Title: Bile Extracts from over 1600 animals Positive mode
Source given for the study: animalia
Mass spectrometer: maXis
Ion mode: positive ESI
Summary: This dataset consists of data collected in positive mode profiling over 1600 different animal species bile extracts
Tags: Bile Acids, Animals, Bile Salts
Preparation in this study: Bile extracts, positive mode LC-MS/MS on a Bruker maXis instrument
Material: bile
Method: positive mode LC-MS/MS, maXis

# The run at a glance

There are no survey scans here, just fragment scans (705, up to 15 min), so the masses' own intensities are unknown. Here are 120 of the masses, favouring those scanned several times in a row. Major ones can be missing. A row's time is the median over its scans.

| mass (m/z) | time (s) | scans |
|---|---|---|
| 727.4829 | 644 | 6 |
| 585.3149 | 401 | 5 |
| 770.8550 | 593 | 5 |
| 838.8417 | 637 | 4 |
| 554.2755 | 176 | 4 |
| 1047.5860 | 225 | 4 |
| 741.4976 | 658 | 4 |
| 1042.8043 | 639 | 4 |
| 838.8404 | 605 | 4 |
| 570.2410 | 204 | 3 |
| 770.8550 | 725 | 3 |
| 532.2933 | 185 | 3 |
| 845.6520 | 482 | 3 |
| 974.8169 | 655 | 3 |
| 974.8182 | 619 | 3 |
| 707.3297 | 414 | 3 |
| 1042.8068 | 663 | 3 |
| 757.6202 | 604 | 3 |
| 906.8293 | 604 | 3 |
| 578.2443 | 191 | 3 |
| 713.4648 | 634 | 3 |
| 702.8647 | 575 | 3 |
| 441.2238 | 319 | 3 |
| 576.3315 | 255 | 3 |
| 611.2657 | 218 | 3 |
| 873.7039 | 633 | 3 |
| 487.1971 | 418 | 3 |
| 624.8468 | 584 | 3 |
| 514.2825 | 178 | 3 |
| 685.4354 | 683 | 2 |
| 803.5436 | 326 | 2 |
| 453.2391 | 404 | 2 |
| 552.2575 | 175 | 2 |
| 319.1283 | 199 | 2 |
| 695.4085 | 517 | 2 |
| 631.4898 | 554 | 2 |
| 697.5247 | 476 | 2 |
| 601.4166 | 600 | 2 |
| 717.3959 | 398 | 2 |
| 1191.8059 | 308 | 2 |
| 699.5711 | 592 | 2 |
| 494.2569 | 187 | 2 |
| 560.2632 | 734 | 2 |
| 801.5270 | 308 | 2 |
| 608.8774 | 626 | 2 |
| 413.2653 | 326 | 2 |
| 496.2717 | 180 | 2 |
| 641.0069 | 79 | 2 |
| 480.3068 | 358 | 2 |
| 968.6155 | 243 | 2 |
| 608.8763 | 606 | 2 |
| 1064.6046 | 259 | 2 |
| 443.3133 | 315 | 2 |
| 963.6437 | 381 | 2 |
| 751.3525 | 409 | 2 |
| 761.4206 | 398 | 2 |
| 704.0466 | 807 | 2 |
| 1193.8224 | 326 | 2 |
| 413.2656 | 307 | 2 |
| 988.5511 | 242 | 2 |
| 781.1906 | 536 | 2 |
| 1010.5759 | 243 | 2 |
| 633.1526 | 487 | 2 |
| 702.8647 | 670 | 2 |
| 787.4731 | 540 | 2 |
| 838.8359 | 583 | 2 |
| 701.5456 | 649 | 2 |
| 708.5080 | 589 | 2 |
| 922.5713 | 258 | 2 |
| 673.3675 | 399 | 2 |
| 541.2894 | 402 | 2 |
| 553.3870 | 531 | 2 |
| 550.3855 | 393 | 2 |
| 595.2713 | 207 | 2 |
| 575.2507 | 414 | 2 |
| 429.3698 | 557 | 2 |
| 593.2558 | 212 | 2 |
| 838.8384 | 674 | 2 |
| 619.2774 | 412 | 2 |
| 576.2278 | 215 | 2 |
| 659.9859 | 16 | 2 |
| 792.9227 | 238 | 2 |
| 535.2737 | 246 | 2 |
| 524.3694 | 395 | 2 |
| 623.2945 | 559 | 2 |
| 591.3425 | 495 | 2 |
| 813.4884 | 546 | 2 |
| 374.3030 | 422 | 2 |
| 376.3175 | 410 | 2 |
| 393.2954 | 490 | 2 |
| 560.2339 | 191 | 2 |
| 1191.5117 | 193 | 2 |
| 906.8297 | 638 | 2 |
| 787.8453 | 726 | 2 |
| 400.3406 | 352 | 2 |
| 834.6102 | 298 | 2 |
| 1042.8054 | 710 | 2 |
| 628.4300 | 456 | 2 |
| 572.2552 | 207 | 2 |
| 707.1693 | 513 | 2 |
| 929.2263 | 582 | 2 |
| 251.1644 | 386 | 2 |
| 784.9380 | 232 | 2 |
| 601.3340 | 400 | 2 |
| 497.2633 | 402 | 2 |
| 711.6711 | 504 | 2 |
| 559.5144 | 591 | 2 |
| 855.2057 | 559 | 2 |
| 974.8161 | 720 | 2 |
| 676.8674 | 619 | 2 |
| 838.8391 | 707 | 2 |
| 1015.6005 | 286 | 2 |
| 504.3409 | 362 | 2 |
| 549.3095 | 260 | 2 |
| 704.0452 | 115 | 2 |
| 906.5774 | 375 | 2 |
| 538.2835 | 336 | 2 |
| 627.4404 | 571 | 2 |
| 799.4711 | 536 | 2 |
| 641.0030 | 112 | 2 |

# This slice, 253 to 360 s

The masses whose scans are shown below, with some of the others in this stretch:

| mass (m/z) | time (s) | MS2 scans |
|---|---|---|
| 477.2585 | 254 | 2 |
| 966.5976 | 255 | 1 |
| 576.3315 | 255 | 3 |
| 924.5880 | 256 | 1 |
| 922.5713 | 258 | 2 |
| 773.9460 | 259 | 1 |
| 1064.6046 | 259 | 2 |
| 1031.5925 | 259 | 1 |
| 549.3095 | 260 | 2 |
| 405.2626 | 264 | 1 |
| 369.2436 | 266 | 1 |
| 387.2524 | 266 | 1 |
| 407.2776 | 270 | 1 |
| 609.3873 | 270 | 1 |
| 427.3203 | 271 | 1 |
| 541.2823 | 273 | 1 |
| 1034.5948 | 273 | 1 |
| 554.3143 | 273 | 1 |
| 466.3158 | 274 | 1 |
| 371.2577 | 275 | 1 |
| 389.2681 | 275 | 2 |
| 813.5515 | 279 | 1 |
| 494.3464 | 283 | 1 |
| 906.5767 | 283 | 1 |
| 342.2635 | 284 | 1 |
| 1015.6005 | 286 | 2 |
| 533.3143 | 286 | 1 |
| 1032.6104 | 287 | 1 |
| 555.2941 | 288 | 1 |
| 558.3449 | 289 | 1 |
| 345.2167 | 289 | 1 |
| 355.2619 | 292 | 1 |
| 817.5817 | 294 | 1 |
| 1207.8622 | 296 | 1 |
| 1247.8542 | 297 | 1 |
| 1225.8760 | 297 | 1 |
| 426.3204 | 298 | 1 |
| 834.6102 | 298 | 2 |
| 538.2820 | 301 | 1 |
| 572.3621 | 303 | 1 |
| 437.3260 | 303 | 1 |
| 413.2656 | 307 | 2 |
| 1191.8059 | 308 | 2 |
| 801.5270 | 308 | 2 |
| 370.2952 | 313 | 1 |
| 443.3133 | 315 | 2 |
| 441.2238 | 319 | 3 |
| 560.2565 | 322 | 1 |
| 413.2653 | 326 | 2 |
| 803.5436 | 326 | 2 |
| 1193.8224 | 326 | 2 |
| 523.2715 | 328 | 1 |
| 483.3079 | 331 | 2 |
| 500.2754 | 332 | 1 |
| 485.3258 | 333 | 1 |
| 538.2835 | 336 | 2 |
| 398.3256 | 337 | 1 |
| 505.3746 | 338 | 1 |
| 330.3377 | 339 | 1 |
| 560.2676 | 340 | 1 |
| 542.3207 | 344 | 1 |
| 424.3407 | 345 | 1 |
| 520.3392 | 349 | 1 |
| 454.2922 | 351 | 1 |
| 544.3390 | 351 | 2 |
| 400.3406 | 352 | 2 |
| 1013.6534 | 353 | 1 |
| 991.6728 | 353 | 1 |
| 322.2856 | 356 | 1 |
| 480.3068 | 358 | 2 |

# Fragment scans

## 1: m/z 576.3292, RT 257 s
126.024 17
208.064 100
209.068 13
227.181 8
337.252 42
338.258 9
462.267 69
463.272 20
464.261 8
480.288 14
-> Tentative formulas, best first: C26H52NNaO9P+, score 0.13.

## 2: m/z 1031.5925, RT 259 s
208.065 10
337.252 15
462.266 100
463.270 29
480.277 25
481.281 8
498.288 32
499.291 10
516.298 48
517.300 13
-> Ion formula C52H91N2O14S2+; adduct and structure open. Estimated probability 1.00.
Annotated peaks: 208.065 = C7H14NO4S+; 337.252 = C19H33N2O3+; 462.266 = C29H36NO4+

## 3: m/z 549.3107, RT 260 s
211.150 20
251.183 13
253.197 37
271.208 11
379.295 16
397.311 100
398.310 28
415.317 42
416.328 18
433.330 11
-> Ion C27H49O9S+, likely [M+H]+ of C27H48O9S; structure open.

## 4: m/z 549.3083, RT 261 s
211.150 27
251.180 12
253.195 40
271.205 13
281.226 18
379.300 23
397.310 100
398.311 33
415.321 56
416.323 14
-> Ion C27H49O9S+, likely [M+H]+ of C27H48O9S; structure open.

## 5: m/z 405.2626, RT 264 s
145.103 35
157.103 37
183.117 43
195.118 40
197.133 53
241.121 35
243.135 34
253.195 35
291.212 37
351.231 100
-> Ion C24H37O5+, likely [M+H]+ of C24H36O5; structure open.

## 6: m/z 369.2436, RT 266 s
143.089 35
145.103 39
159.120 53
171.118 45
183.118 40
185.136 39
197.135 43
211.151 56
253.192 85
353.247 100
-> Ion formula probably C24H33O3+. Some main peaks are unassigned, so the spectrum may be mixed.

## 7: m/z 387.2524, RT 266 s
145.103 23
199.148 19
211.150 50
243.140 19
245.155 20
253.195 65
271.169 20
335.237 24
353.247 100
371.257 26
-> Ion formula probably C24H35O4+. Estimated probability 0.90. Likely class: Steroids and steroid derivatives.
Annotated peaks: 199.148 = C15H19+; 211.150 = C16H19+; 243.140 = C16H19O2+; 245.155 = C16H21O2+; 253.195 = C19H25+; 271.169 = C18H23O2+

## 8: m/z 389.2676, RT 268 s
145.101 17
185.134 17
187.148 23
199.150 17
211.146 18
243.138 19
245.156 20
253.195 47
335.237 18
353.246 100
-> Ion formula C24H37O4+; adduct and structure open. A better scan would help confirm this.

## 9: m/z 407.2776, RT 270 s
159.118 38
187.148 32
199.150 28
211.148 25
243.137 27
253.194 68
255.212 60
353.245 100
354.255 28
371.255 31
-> Ion formula C24H39O5+; adduct and structure open. A better scan would help confirm this.

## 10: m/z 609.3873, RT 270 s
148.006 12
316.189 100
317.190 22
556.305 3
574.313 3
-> Likely Embutramide, CCC(CC)(CNC(=O)CCCO)c1cccc(OC)c1 (C17H27NO3, [2M+Na]+). Estimated probability 0.84. Likely class: Benzene and substituted derivatives. Another ion of the same compound would help confirm this.
Annotated peaks: 316.189 = C17H27NNaO3+

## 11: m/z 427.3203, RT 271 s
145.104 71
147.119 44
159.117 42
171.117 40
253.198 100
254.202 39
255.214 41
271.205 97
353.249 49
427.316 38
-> Low-mass fragments fit 159.117 C12H15+.

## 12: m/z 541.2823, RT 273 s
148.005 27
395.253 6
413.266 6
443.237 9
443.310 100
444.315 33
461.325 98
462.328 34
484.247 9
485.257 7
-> Ion formula probably C26H46NaO8S+. A better scan would help confirm this.

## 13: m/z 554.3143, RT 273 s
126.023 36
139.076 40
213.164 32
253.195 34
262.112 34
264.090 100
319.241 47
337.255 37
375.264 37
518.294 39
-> Ion formula C29H48NO7S+; adduct and structure open. Estimated probability 0.98. Likely class: Steroids and steroid derivatives.
Annotated peaks: 126.023 = C2H8NO3S+; 139.076 = C8H11O2+; 213.164 = C16H21+; 253.195 = C19H25+; 262.112 = C11H20NO4S+; 264.090 = C10H18NO5S+; 337.255 = C24H33O+; 518.294 = C29H44NO5S+ loss of 2 H2O

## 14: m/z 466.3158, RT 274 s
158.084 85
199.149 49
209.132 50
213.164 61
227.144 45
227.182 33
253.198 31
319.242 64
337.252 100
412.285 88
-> C26H43NO6, seen as [M+H]+. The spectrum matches glycocholic acid, CC(CCC(=O)NCC(=O)O)C1CCC2C3C(O)CC4CC(O)CCC4(C)C3CC(O)C12C (MSI level 2). Compound class: Steroids and steroid derivatives.
Annotated peaks: 199.149 = C15H19+; 213.164 = C16H21+; 227.144 = C16H19O+; 227.182 = C17H23+; 319.242 = C24H31+; 412.285 = C26H38NO3+ loss of 3 H2O

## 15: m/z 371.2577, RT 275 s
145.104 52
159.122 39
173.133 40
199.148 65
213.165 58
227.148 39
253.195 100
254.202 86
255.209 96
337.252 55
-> Ion formula C24H35O3+; adduct and structure open. A better scan would help confirm this.

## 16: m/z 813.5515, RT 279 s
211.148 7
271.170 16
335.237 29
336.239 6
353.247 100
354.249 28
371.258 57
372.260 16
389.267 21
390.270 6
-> Ion formula C48H77O10+; adduct and structure open. A better scan would help confirm this.

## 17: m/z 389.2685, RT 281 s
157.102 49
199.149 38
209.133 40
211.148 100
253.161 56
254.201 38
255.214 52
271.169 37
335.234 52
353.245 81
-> Ion formula C24H37O4+; adduct and structure open.

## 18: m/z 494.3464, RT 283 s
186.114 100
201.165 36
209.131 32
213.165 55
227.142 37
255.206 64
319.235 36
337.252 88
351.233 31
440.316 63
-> Ion C28H48NO6+, likely [M+H]+ of C28H47NO6; structure open.

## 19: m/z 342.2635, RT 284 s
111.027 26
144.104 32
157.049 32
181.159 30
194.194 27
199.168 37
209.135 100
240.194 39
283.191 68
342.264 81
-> Ion formula probably C19H36NO4+.

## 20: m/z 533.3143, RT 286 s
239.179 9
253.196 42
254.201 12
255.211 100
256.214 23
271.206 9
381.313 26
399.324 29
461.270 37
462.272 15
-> Ion formula C27H49O8S+; adduct and structure open. A better scan would help confirm this.

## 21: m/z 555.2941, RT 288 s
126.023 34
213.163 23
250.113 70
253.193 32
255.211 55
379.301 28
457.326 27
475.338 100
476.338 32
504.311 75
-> Ion C27H48NaO8S+, likely [M+Na]+ of C27H48O8S; structure open. Estimated probability 0.83.

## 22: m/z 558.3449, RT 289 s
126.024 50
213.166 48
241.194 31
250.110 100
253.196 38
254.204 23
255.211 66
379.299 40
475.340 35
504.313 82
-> [M+H]+ of C29H51NO7S; a weak lead is CC(CCCC(C)C1CCC2C3C(O)CC4CC(O)CCC4(C)C3CC(O)C12C)C(=O)NCCS(=O)(=O)O or something close to it. Estimated probability 0.51.
Candidates for C29H51NO7S [M+H]+, with the chance of each: CC(CCCC(C)C1CCC2C3C(O)CC4CC(O)CCC4(C)C3CC(O)C12C)C(=O)NCCS(=O)(=O)O: 27%; CC(CCCC(C)C1C(O)CC2C3C(O)CC4CC(O)CCC4(C)C3CCC21C)C(=O)NCCS(=O)(=O)O (in silico): 6%; CC(CCCC(C)C1CCC2C3C(O)CC4CC(O)CC(O)C4(C)C3CCC12C)C(=O)NCCS(=O)(=O)O: 5%; something else: 62%
Annotated peaks: 213.166 = C16H21+; 250.110 = C13H16NO4+; 253.196 = C19H25+; 254.204 = C19H26+•; 255.211 = C19H27+

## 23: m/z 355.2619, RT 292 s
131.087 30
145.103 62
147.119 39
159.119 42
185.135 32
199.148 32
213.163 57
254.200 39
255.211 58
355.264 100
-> Ion C24H35O2+, likely [M+H-2H2O]+ of C24H38O4; structure open.

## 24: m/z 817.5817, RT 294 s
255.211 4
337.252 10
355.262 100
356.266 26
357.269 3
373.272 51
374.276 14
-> Ion formula C48H81O10+; adduct and structure open. A better scan would help confirm this.

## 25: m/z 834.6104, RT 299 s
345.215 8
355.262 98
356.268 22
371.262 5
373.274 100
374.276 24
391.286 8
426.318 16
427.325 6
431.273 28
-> Ion formula C48H84NO10+; adduct and structure open.

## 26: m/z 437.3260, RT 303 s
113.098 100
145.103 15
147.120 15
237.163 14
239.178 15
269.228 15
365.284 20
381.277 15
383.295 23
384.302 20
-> Low-mass fragments fit 145.103 C11H13+.

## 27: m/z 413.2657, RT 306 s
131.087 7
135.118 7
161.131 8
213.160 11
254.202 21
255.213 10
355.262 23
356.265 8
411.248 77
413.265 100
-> Low-mass fragments fit 135.118 C10H15+, 131.087 C10H11+.

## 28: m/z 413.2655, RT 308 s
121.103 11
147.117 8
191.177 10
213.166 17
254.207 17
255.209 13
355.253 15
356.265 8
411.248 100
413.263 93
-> Low-mass fragments fit 147.117 C11H15+, 121.103 C9H13+.

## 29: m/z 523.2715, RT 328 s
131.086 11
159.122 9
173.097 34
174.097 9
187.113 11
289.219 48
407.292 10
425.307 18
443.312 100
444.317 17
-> Low-mass fragments fit 131.086 C10H11+.

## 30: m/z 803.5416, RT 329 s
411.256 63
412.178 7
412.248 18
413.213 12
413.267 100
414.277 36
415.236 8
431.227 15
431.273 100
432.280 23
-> Ion formula C48H76NaO8+; adduct and structure open. Estimated probability 1.00. Likely class: Steroids and steroid derivatives.
Annotated peaks: 413.267 = C24H38NaO4+; 415.236 = C21H35O8+; 431.227 = C28H31O4+

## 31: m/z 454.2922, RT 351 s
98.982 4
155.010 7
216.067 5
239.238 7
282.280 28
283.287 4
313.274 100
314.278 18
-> Fragments are those of a lysophosphatidylethanolamine. Mass fits LPE 16:0, C21H44NO7P, as [M+H]+.
Annotated peaks: 239.238 = C16H31O+; 282.280 = C18H36NO+; 313.274 = C19H37O3+

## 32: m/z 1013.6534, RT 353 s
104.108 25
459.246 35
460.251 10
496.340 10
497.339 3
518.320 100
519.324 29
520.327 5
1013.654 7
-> Ion formula C48H100N2NaO14P2+; adduct and structure open. Estimated probability 0.99. Likely class: Glycerophospholipids.
Annotated peaks: 104.108 = C5H14NO+; 1013.654 = precursor

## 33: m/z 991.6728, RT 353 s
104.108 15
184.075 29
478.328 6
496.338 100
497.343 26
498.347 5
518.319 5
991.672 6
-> Ion formula C48H101N2O14P2+; adduct and structure open. Estimated probability 0.98. Likely class: Glycerophospholipids.
Annotated peaks: 104.108 = C5H14NO+; 184.075 = C5H15NO4P+; 991.672 = precursor

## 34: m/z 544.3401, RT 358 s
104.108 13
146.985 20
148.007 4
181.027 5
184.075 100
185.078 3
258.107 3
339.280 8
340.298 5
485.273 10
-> Ion formula C26H52NNaO7P+; adduct and structure open. Estimated probability 0.95. Likely class: Glycerophospholipids.
Annotated peaks: 104.108 = C5H14NO+; 146.985 = C4H4O4P+

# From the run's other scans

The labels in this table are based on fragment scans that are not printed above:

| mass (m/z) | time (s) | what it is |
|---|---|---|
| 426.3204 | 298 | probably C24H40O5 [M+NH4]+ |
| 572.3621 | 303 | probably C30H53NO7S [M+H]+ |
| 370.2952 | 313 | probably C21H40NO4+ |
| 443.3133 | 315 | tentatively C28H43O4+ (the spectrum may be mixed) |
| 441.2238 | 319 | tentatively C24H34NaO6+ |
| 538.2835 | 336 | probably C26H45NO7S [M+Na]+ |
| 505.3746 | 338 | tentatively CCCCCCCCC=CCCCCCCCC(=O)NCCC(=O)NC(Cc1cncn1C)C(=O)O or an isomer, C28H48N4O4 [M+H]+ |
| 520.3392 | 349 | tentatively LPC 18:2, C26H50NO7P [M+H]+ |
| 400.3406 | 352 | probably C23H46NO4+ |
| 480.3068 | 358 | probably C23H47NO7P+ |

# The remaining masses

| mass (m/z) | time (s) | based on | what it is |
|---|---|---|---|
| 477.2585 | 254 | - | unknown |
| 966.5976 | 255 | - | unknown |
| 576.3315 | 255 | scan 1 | unknown |
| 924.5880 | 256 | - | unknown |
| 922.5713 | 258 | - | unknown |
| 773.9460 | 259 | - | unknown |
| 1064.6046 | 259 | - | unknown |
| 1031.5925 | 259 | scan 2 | C52H91N2O14S2+ |
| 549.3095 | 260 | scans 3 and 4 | probably C27H48O9S [M+H]+ |
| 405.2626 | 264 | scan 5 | probably C24H36O5 [M+H]+ |
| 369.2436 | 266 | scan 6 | tentatively C24H33O3+ (the spectrum may be mixed) |
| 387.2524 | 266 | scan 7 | tentatively C24H35O4+ |
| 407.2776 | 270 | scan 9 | probably C24H39O5+ |
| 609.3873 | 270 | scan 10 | likely Embutramide, C17H27NO3 [2M+Na]+ |
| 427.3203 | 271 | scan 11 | unknown |
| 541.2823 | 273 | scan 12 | tentatively C26H46NaO8S+ |
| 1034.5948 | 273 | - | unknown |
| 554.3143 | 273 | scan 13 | C29H48NO7S+ |
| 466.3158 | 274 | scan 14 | putatively glycocholic acid, C26H43NO6 [M+H]+ |
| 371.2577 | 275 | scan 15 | probably C24H35O3+ |
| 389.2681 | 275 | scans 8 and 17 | probably C24H37O4+ |
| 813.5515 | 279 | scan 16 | probably C48H77O10+ |
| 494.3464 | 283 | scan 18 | probably C28H47NO6 [M+H]+ |
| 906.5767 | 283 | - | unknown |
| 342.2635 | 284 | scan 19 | tentatively C19H36NO4+ |
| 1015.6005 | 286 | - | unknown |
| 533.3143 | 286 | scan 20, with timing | probably [M+H]+ of the molecule that gives 555.2941 (C27H48O8S) |
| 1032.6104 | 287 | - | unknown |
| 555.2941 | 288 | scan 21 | probably C27H48O8S [M+Na]+ |
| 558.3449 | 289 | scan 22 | tentatively CC(CCCC(C)C1CCC2C3C(O)CC4CC(O)CCC4(C)C3CC(O)C12C)C(=O)NCCS(=O)(=O)O or an isomer, C29H51NO7S [M+H]+ |
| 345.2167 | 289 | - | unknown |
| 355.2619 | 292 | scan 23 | probably C24H38O4 [M+H-2H2O]+ |
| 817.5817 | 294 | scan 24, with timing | probably [2M+H]+ of the molecule that gives 426.3204 (C24H40O5) |
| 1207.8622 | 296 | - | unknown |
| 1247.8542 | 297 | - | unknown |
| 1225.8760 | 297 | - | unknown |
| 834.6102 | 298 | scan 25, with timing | probably [2M+NH4]+ of the molecule that gives 426.3204 (C24H40O5) |
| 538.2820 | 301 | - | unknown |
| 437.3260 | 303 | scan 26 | unknown |
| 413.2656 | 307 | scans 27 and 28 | unknown |
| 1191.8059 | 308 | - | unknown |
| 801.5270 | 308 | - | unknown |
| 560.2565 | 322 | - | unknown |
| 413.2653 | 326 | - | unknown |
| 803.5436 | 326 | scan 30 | C48H76NaO8+ |
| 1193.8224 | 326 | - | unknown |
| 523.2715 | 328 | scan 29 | unknown |
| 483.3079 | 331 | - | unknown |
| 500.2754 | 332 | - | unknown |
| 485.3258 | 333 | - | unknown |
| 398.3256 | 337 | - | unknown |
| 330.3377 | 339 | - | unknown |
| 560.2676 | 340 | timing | probably [M+2Na-H]+ of the molecule that gives 538.2835 (C26H45NO7S) |
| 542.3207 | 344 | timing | probably [M+Na]+ of the molecule that gives 520.3392 (tentatively LPC 18:2) |
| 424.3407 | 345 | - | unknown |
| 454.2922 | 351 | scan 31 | LPE 16:0, C21H44NO7P [M+H]+ |
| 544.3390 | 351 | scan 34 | C26H52NNaO7P+ |
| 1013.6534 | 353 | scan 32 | C48H100N2NaO14P2+ |
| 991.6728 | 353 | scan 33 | C48H101N2O14P2+ |
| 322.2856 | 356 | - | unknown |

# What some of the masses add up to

- At 288 s, 2 masses probably come from one molecule, C27H48O8S: 555.2941 [M+Na]+ and 533.3143 [M+H]+.
- At 298 s, 3 masses probably come from one molecule, C24H40O5: 426.3204 [M+NH4]+, 817.5817 [2M+H]+ and 834.6102 [2M+NH4]+.
- At 336 s, 2 masses probably come from one molecule, C26H45NO7S: 538.2835 [M+Na]+ and 560.2676 [M+2Na-H]+.
- At 349 s, 2 masses probably come from one molecule, tentatively LPC 18:2 (C26H50NO7P): 520.3392 [M+H]+ and 542.3207 [M+Na]+.